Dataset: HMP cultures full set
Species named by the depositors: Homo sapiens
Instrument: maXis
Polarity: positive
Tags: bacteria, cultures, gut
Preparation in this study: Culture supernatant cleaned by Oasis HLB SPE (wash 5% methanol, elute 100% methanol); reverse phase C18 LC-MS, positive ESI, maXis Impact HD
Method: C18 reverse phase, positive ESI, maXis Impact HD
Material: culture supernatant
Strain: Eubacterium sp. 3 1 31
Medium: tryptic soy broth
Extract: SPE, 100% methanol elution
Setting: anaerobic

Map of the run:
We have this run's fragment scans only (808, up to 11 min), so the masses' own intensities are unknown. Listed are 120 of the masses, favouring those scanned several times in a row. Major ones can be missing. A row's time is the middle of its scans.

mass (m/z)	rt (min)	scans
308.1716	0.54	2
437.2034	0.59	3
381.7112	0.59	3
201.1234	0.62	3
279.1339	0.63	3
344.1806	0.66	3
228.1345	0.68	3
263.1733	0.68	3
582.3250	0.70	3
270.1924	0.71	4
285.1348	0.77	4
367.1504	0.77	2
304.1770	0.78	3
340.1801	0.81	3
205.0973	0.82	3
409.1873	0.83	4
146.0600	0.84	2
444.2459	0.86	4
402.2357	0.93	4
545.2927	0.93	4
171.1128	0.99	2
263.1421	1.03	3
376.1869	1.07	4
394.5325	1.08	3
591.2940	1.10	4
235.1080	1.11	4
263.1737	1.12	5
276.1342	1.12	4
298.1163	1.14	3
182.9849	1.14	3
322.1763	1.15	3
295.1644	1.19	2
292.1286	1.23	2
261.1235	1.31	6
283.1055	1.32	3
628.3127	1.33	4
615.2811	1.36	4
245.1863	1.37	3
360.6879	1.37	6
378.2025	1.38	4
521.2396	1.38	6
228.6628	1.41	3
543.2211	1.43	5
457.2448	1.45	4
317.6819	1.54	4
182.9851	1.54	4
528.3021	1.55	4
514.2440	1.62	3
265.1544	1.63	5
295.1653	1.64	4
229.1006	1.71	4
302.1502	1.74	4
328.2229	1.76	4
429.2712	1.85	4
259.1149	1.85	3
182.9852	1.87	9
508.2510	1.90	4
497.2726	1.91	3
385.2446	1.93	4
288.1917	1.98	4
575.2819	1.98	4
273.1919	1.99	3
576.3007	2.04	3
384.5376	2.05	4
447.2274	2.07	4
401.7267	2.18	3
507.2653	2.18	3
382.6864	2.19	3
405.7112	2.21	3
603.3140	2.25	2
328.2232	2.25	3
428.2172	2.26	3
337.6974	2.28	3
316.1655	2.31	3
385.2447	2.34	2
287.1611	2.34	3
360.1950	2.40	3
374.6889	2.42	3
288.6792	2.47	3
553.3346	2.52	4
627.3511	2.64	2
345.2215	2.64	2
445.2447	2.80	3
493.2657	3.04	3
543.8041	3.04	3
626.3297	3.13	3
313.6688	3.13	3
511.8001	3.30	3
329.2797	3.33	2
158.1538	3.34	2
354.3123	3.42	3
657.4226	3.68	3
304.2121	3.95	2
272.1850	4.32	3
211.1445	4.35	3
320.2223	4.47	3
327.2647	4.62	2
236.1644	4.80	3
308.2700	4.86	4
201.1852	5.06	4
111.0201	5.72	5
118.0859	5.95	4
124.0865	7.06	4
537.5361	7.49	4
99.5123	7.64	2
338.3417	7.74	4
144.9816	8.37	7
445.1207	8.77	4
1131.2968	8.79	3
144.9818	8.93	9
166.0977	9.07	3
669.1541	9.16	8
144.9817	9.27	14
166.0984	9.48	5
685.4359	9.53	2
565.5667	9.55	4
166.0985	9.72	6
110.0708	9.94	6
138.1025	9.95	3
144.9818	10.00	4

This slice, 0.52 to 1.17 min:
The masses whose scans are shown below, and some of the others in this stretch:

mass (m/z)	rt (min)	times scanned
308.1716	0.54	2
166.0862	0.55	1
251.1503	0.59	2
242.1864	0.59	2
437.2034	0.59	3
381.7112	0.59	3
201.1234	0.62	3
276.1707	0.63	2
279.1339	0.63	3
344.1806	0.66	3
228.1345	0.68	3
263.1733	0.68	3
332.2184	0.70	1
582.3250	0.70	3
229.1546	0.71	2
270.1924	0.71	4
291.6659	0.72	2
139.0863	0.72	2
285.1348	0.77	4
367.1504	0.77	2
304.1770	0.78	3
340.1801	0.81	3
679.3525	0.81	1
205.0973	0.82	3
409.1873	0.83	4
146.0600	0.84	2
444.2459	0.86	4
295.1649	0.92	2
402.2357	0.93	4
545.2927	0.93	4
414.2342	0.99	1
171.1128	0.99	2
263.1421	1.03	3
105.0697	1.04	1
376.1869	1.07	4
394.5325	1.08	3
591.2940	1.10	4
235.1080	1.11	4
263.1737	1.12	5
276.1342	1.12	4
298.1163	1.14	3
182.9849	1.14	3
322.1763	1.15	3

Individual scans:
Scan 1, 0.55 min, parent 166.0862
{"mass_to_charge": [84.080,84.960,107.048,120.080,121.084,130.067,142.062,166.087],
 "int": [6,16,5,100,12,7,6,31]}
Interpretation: Composition C9H12NO2+; not identified further. Confidence 1.00.
Annotated peaks:
m/z 166.087 precursor
m/z 120.080 C8H10N+ (loss of CH2O2)
m/z 107.048 C7H7O+ (loss of C2H5NO)
m/z 84.080 C5H10N+ (loss of C4H2O2)
Candidates for C9H8O2 [M+NH4]+, with the chance of each:
26% Cinnamic acid, O=C(O)C=Cc1ccccc1
74% other

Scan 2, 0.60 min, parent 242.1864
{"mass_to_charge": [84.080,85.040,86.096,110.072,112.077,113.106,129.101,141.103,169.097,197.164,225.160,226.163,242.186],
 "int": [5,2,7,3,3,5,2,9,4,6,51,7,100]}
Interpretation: Ion C12H24N3O2+, likely [M+H]+ of C12H23N3O2; structure open. Confidence 0.73.
Annotated peaks:
m/z 242.186 precursor
m/z 225.160 C12H21N2O2+ (loss of NH3)
m/z 197.164 C11H21N2O+ (loss of CH3NO)
m/z 169.097 C8H13N2O2+ (loss of C4H11N)
m/z 141.103 C7H13N2O+
m/z 129.101 C6H13N2O+
m/z 113.106 C6H13N2+
m/z 110.072 C5H8N3+
m/z 86.096 C5H12N+
m/z 85.040 C3H5N2O+
m/z 84.080 C5H10N+
Candidates for C12H23N3O2 [M+H]+, with the chance of each:
40% 3-(4-aminobutyl)-6-(2-methylpropyl)piperazine-2,5-dione, CC(C)CC1NC(=O)C(CCCCN)NC1=O
10% 3-(4-aminobutyl)-6-[(2S)-butan-2-yl]piperazine-2,5-dione, CCC(C)C1NC(=O)C(CCCCN)NC1=O (in silico)
50% other

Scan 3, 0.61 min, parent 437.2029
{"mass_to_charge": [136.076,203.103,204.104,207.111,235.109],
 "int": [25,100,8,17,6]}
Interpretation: Ion C20H29N4O7+, likely [M+H]+ of C20H28N4O7; structure open. Confidence 0.92. Class: Polypeptides.
Annotated peaks:
m/z 235.109 C12H15N2O3+
m/z 207.111 C11H15N2O2+
m/z 203.103 C8H15N2O4+
m/z 136.076 C8H10NO+
Candidates for C20H28N4O7 [M+H]+, with the chance of each:
21% CC(N)C(=O)NC(Cc1ccc(O)cc1)C(=O)N1CCCC1C(=O)NC(CO)C(=O)O (in silico)
79% other

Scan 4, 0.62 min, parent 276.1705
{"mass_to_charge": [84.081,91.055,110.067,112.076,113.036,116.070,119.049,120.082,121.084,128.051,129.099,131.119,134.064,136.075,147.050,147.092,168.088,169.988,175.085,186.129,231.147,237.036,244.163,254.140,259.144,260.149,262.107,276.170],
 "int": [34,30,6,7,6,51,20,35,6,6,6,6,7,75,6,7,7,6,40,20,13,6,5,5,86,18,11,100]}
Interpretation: Composition C15H22N3O2+; not identified further. Confidence 0.99. Class: Carboxylic acids and derivatives.
Annotated peaks:
m/z 276.170 precursor
m/z 259.144 C15H19N2O2+ (loss of NH3)
m/z 175.085 C10H11N2O+
m/z 147.092 C9H11N2+
m/z 136.075 C8H10NO+
m/z 119.049 C8H7O+
m/z 116.070 C5H10NO2+
m/z 112.076 C6H10NO+
m/z 91.055 C7H7+
m/z 84.081 C5H10N+
Candidates for C15H21N3O2 [M+H]+, with the chance of each:
22% 3-(4-aminobutyl)-6-benzylpiperazine-2,5-dione, NCCCCC1NC(=O)C(Cc2ccccc2)NC1=O
6% CC(C)C1(C)N=C(C(N)Cc2ccc(O)cc2)NC1=O
72% other

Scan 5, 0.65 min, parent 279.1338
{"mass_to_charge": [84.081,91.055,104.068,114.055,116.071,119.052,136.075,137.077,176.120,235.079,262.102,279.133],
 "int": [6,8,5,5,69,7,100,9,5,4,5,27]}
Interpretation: Tentative: tyrosyl-proline (C14H18N2O4, [M+H]+), NC(Cc1ccc(O)cc1)C(=O)N1CCCC1C(=O)O, or a close isomer.
Annotated peaks:
m/z 279.133 precursor
m/z 136.075 C8H10NO+
m/z 116.071 C5H10NO2+
m/z 114.055 C5H8NO2+
m/z 91.055 C7H7+
m/z 84.081 C5H10N+

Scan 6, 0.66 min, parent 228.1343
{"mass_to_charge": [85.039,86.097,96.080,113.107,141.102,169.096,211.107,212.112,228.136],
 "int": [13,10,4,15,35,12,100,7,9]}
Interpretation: Ion C10H18N3O3+, likely [M+H]+ of C10H17N3O3; structure open. Confidence 0.89. Class: Carboxylic acids and derivatives.
Annotated peaks:
m/z 228.136 precursor
m/z 211.107 C10H15N2O3+ (loss of NH3)
m/z 169.096 C8H13N2O2+ (loss of C2H5NO)
m/z 141.102 C7H13N2O+ (loss of C3H5NO2)
m/z 113.107 C6H13N2+
m/z 96.080 C6H10N+
m/z 86.097 C5H12N+
m/z 85.039 C3H5N2O+
Candidates for C10H17N3O3 [M+H]+, with the chance of each:
39% Cordycedipeptide A, CCC(C)C1NC(=O)C(CC(N)=O)NC1=O
20% CC(C)CC1NC(=O)C(CC(N)=O)NC1=O
41% other

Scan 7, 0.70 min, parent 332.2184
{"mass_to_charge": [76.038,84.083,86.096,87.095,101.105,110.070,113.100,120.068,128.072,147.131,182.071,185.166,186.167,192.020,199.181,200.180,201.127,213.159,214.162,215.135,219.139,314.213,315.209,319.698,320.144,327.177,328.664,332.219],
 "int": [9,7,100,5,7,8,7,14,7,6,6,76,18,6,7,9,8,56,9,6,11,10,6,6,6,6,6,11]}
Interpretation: Ion C15H30N3O5+, likely [M+H]+ of C15H29N3O5; structure open. Confidence 0.96. Class: Polypeptides.
Annotated peaks:
m/z 332.219 precursor
m/z 219.139 C14H19O2+
m/z 213.159 C11H21N2O2+
m/z 201.127 C14H17O+
m/z 199.181 C11H23N2O+
m/z 185.166 C10H21N2O+
m/z 120.068 C7H8N2+•
m/z 110.070 C5H8N3+
m/z 86.096 C5H12N+
m/z 76.038 C2H6NO2+
Candidates for C15H29N3O5 [M+H]+, with the chance of each:
26% Ile-Val-Thr, CCC(C)C(N)C(=O)NC(C(=O)NC(C(=O)O)C(C)O)C(C)C
21% Leu-Val-Thr, CC(C)CC(N)C(=O)NC(C(=O)NC(C(=O)O)C(C)O)C(C)C
53% other

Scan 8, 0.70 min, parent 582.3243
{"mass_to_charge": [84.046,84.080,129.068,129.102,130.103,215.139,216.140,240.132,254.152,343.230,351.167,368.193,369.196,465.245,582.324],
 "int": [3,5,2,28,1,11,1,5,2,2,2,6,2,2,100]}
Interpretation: Ion C26H44N7O8+, likely [M+H]+ of C26H43N7O8; structure open. Confidence 0.99. Class: Polypeptides.
Annotated peaks:
m/z 582.324 precursor
m/z 368.193 C16H26N5O5+
m/z 351.167 C16H23N4O5+
m/z 215.139 C10H19N2O3+
m/z 129.102 C6H13N2O+
m/z 84.080 C5H10N+

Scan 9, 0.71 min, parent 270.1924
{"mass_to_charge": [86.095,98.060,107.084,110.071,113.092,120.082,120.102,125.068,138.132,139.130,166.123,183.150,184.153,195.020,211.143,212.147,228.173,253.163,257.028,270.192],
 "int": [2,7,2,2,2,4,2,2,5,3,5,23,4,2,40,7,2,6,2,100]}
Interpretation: Ion C12H24N5O2+, likely [M+H]+ of C12H23N5O2; structure open. Confidence 0.94. Class: Carboxylic acids and derivatives.
Annotated peaks:
m/z 270.192 precursor
m/z 211.143 C11H19N2O2+ (loss of CH5N3)
m/z 183.150 C10H19N2O+ (loss of C2H5N3O)
m/z 166.123 C10H16NO+
m/z 120.102 C5H14NO2+
m/z 110.071 C5H8N3+
m/z 98.060 C5H8NO+
m/z 86.095 C5H12N+
Candidates for C12H23N5O2 [M+H]+, with the chance of each:
49% cyclo(L-Leu-Arg), CC(C)CC1NC(=O)C(CCCNC(=N)N)NC1=O
8% CCC(C)C1NC(=O)C(CCCNC(=N)N)NC1=O (in silico)
43% other

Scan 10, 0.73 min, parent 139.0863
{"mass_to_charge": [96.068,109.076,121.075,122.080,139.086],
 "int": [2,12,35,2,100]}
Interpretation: Ion C7H11N2O+, likely [M+H]+ of C7H10N2O; structure open. Confidence 0.93.
Annotated peaks:
m/z 139.086 precursor
m/z 121.075 C7H9N2+ (loss of H2O)
m/z 109.076 C6H9N2+ (loss of CH2O)
Candidates for C7H10N2O [M+H]+, with the chance of each:
30% 2-(3-methylpyrazin-2-yl)ethanol, Cc1nccnc1CCO
21% 2-(6-methylpyrazin-2-yl)ethanol, Cc1cncc(CCO)n1
5% 2-(5-methylpyrazin-2-yl)ethanol, Cc1cnc(CCO)cn1
3% 3-(2-methyl-1H-imidazol-5-yl)prop-2-en-1-ol, Cc1ncc(C=CCO)[nH]1
41% other

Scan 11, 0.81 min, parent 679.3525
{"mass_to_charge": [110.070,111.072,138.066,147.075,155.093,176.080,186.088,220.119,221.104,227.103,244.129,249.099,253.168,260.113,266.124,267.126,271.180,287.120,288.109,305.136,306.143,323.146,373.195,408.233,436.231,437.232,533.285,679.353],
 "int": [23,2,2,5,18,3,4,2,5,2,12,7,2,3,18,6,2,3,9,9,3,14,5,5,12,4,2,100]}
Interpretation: Ion C29H47N10O9+, likely [M+H]+ of C29H46N10O9; structure open. Confidence 0.98. Class: Polypeptides.
Annotated peaks:
m/z 679.353 precursor
m/z 288.109 C13H14N5O3+
m/z 271.180 C17H23N2O+
m/z 253.168 C17H21N2+
m/z 221.104 C10H13N4O2+
m/z 220.119 C10H14N5O+
m/z 176.080 C9H10N3O+
m/z 155.093 C6H11N4O+
m/z 138.066 C6H8N3O+
m/z 110.070 C5H8N3+
Candidates for C29H46N10O9 [M+H]+, with the chance of each:
19% CC(C)CC(NC(=O)CNC(=O)C(CCC(N)=O)NC(=O)C(N)Cc1cnc[nH]1)C(=O)N1CCCC1C(=O)NC(CCC(N)=O)C(=O)O
5% CCC(C)C(NC(=O)CNC(=O)C(CCC(N)=O)NC(=O)C(N)Cc1cnc[nH]1)C(=O)N1CCCC1C(=O)NC(CCC(N)=O)C(=O)O (in silico)
76% other

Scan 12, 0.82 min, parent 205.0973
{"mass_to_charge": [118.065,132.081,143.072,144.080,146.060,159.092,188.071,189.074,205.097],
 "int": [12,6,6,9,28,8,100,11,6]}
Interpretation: [M+H]+ of Tryptophan (C11H12N2O2); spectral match. NC(Cc1c[nH]c2ccccc12)C(=O)O The isomer O=C(O)CNCc1c[nH]c2ccccc12 fits about as well. Class: Indoles and derivatives.
Annotated peaks:
m/z 205.097 precursor
m/z 188.071 C11H10NO2+ (loss of NH3)
m/z 159.092 C10H11N2+ (loss of CH2O2)
m/z 146.060 C9H8NO+ (loss of C2H5NO)
m/z 144.080 C10H10N+ (loss of CH3NO2)
m/z 132.081 C9H10N+ (loss of C2H3NO2)
m/z 118.065 C8H8N+ (loss of C3H5NO2)

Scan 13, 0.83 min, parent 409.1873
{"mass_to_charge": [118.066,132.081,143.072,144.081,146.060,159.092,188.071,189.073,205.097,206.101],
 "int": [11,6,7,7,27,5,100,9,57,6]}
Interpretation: Comes out with scan 12, and the two masses fit one molecule, C11H12N2O2, as [M+H]+ there and [2M+H]+ here. The ion is then C22H25N4O4+.
Annotated peaks:
m/z 205.097 C11H13N2O2+
m/z 188.071 C11H10NO2+
m/z 159.092 C10H11N2+
m/z 146.060 C9H8NO+
m/z 144.081 C10H10N+
m/z 132.081 C9H10N+
m/z 118.066 C8H8N+

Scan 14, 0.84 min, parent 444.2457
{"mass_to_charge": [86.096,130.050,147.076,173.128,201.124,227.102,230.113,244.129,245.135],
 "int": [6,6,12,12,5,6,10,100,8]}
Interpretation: Ion C19H34N5O7+, likely [M+H]+ of C19H33N5O7; structure open. Confidence 0.98.
Annotated peaks:
m/z 244.129 C10H18N3O4+
m/z 230.113 C9H16N3O4+
m/z 227.102 C10H15N2O4+
m/z 201.124 C9H17N2O3+
m/z 173.128 C8H17N2O2+
m/z 147.076 C5H11N2O3+
m/z 130.050 C5H8NO3+
m/z 86.096 C5H12N+
Candidates for C19H33N5O7 [M+H]+, with the chance of each:
13% CCC(C)C(NC(=O)C(N)CO)C(=O)N1CCCC1C(=O)NC(CCC(N)=O)C(=O)O (in silico)
6% CC(C)CC(NC(=O)C(N)CO)C(=O)N1CCCC1C(=O)NC(CCC(N)=O)C(=O)O (in silico)
81% other

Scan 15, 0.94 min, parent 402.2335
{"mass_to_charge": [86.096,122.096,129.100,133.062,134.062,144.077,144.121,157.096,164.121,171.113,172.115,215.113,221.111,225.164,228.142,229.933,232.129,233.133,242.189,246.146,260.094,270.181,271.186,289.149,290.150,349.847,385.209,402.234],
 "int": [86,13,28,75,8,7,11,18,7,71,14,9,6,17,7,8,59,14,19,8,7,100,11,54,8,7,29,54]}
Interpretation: Ion C17H32N5O6+, likely [M+H]+ of C17H31N5O6; structure open. Confidence 0.96. Class: Polypeptides.
Annotated peaks:
m/z 402.234 precursor
m/z 385.209 C17H29N4O6+ (loss of NH3)
m/z 289.149 C11H21N4O5+
m/z 270.181 C13H24N3O3+
m/z 232.129 C9H18N3O4+
m/z 215.113 C8H15N4O3+
m/z 171.113 C8H15N2O2+
m/z 157.096 C7H13N2O2+
m/z 133.062 C7H7N3+•
m/z 122.096 C8H12N+
m/z 86.096 C5H12N+
Candidates for C17H31N5O6 [M+H]+, with the chance of each:
7% CCC(C)C(N)C(=O)NCC(=O)NC(C(=O)NC(CC(N)=O)C(=O)O)C(C)C (in silico)
5% CC(C)CC(N)C(=O)NCC(=O)NC(C(=O)NC(CC(N)=O)C(=O)O)C(C)C (in silico)
88% other

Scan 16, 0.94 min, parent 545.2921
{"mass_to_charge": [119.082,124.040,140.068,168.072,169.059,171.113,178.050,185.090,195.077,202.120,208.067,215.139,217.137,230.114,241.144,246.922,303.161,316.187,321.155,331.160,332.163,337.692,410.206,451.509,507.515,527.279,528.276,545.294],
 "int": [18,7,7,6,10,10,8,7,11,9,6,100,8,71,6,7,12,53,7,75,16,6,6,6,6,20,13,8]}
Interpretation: Ion C23H41N6O9+, likely [M+H]+ of C23H40N6O9; structure open. Confidence 0.94. Class: Carboxylic acids and derivatives.
Annotated peaks:
m/z 545.294 precursor
m/z 527.279 C23H39N6O8+ (loss of H2O)
m/z 331.160 C13H23N4O6+
m/z 316.187 C14H26N3O5+
m/z 215.139 C10H19N2O3+
m/z 195.077 C9H11N2O3+
m/z 185.090 C8H13N2O3+
m/z 178.050 C9H8NO3+
m/z 171.113 C8H15N2O2+
m/z 124.040 C6H6NO2+
m/z 119.082 C4H11N2O2+
Candidates for C23H40N6O9 [M+H]+, with the chance of each:
19% CC(C)C(NC(=O)C1CCCN1C(=O)C(NC(=O)C(CCC(N)=O)NC(=O)C(N)C(C)O)C(C)O)C(=O)O (in silico)
81% other

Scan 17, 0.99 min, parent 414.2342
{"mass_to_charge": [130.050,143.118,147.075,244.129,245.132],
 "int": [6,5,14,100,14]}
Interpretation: Ion C18H32N5O6+, likely [M+H]+ of C18H31N5O6; structure open. Confidence 0.99.
Annotated peaks:
m/z 244.129 C10H18N3O4+
m/z 147.075 C5H11N2O3+
m/z 143.118 C7H15N2O+
m/z 130.050 C5H8NO3+
Candidates for C18H31N5O6 [M+H]+, with the chance of each:
11% CCC(C)C(NC(=O)CN)C(=O)N1CCCC1C(=O)NC(CCC(N)=O)C(=O)O (in silico)
5% CC(C)CC(NC(=O)CN)C(=O)N1CCCC1C(=O)NC(CCC(N)=O)C(=O)O (in silico)
84% other

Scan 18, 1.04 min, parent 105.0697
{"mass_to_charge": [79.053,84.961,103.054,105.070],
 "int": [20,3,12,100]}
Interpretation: Composition C8H9+; not identified further. Confidence 0.99.
Annotated peaks:
m/z 105.070 precursor
m/z 79.053 C6H7+ (loss of C2H2)
Candidates, with the chance of each:
16% 1-Phenylethanol, CC(O)c1ccccc1 as [M+H-H2O]+
9% 1-ethenylcyclohexa-2,4-dien-1-ol, C=CC1(O)C=CC=CC1 as [M+H-H2O]+
8% 2-Methylbenzyl alcohol, Cc1ccccc1CO as [M+H-H2O]+
7% 3-methylbenzyl alcohol, Cc1cccc(CO)c1 as [M+H-H2O]+
4% Styrene, C=Cc1ccccc1 as [M+H]+
56% other

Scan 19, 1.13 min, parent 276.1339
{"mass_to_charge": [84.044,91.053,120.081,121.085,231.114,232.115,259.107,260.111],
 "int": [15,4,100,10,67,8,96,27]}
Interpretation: Composition C14H18N3O3+; not identified further. Confidence 1.00. Class: Carboxylic acids and derivatives.
Annotated peaks:
m/z 259.107 C14H15N2O3+ (loss of NH3)
m/z 120.081 C8H10N+
m/z 91.053 C7H7+
m/z 84.044 C4H6NO+

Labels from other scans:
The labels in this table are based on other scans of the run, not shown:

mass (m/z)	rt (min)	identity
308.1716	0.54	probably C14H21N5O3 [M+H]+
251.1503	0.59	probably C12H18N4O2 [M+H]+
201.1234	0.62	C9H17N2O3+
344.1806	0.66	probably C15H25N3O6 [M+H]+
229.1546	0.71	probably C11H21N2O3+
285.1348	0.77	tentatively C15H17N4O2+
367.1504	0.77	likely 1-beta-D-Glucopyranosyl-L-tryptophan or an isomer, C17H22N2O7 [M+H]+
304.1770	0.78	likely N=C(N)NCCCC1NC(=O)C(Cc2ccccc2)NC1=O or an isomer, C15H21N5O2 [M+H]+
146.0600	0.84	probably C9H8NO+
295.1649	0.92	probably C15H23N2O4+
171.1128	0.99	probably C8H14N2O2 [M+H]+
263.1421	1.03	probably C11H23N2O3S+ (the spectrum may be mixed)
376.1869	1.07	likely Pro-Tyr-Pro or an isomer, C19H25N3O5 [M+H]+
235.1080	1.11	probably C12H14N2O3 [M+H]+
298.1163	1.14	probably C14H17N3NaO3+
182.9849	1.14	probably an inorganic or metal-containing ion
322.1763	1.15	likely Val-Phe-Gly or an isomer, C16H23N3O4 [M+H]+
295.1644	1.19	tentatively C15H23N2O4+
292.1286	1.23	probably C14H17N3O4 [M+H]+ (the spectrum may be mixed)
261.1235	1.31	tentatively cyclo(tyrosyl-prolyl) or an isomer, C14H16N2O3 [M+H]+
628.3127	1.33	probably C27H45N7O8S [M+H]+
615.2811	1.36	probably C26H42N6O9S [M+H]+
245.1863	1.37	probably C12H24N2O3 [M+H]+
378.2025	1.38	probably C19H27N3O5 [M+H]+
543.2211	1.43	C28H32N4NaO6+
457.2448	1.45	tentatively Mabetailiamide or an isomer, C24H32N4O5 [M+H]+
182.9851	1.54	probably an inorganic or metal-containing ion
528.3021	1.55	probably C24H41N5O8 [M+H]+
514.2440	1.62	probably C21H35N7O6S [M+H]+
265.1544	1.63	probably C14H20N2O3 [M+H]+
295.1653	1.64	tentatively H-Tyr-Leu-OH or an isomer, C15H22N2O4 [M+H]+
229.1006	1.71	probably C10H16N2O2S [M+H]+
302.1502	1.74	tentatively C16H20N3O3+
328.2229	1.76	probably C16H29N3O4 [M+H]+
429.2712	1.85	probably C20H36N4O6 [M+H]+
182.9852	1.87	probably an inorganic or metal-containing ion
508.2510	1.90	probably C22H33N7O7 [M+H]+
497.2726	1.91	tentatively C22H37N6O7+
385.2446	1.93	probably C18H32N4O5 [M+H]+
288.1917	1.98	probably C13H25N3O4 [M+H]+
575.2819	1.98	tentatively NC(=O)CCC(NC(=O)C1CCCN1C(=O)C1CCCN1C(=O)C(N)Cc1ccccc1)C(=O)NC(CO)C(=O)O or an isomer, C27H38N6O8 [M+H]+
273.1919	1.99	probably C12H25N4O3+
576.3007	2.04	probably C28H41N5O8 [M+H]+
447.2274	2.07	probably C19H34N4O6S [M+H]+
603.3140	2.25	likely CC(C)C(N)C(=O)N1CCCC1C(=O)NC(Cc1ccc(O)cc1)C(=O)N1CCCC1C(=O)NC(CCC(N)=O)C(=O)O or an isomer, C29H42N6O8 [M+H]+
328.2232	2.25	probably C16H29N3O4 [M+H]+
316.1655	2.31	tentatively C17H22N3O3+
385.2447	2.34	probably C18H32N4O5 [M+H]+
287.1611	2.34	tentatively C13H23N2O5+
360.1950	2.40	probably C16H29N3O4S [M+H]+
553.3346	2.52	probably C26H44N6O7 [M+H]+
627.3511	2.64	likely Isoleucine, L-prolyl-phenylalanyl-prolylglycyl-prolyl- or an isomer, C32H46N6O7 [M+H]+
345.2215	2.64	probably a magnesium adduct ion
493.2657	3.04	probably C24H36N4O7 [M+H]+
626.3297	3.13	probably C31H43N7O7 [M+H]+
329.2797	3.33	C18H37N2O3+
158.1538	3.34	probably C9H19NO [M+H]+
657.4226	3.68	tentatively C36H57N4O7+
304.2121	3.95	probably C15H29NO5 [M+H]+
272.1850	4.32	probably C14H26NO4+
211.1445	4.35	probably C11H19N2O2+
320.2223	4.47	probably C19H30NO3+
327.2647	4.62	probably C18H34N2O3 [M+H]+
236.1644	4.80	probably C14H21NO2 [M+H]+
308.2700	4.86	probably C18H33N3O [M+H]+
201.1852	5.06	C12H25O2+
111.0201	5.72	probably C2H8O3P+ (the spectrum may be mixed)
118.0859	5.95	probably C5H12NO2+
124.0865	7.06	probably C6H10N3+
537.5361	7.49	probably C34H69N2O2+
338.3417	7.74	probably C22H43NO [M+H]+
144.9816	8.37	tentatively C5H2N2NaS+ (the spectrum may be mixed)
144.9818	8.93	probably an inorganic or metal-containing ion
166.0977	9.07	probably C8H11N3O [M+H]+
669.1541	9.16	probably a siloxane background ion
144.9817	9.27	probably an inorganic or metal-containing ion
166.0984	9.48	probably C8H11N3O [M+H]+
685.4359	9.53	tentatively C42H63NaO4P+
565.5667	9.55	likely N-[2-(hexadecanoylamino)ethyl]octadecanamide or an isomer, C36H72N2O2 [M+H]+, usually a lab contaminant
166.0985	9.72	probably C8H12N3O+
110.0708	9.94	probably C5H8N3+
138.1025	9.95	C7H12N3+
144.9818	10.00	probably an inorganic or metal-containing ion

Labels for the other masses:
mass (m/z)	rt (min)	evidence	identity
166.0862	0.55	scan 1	C9H12NO2+
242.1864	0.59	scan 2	probably C12H23N3O2 [M+H]+
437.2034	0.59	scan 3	probably C20H28N4O7 [M+H]+
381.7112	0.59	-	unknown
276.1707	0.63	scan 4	C15H22N3O2+
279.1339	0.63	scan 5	tentatively tyrosyl-proline or an isomer, C14H18N2O4 [M+H]+
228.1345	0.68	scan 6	probably C10H17N3O3 [M+H]+
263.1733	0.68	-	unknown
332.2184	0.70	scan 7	probably C15H29N3O5 [M+H]+
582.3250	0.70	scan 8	probably C26H43N7O8 [M+H]+
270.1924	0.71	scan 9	probably C12H23N5O2 [M+H]+
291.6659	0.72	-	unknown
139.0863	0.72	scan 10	probably C7H10N2O [M+H]+
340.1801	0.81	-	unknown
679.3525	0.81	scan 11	probably C29H46N10O9 [M+H]+
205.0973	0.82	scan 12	putatively Tryptophan or an isomer, C11H12N2O2 [M+H]+
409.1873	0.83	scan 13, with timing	probably [2M+H]+ of the molecule that gives 205.0973 (putatively Tryptophan or an isomer)
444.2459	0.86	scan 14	probably C19H33N5O7 [M+H]+
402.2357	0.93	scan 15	probably C17H31N5O6 [M+H]+
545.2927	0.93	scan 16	probably C23H40N6O9 [M+H]+
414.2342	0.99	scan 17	probably C18H31N5O6 [M+H]+
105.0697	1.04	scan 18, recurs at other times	C8H9+ (perhaps background, or a peak's tail)
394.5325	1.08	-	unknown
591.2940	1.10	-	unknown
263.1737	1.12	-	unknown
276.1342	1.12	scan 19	C14H18N3O3+
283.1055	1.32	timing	probably [M+Na]+ of the molecule that gives 261.1235 (tentatively cyclo(tyrosyl-prolyl) or an isomer)
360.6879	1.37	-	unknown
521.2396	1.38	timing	probably [2M+H]+ of the molecule that gives 261.1235 (tentatively cyclo(tyrosyl-prolyl) or an isomer)
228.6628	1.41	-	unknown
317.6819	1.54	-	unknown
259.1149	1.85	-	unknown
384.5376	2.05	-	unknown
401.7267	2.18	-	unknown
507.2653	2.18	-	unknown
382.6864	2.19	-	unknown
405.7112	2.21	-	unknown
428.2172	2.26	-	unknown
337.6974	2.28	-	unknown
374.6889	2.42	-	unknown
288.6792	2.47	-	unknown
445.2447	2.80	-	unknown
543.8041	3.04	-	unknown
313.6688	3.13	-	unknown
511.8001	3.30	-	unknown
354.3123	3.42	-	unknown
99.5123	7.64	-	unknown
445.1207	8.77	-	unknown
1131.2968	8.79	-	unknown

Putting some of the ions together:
- At 0.82 min, 2 masses probably come from one molecule, putatively Tryptophan or an isomer (C11H12N2O2): 205.0973 [M+H]+ and 409.1873 [2M+H]+.
- At 1.31 min, 3 masses probably come from one molecule, tentatively cyclo(tyrosyl-prolyl) or an isomer (C14H16N2O3): 261.1235 [M+H]+, 283.1055 [M+Na]+ and 521.2396 [2M+H]+.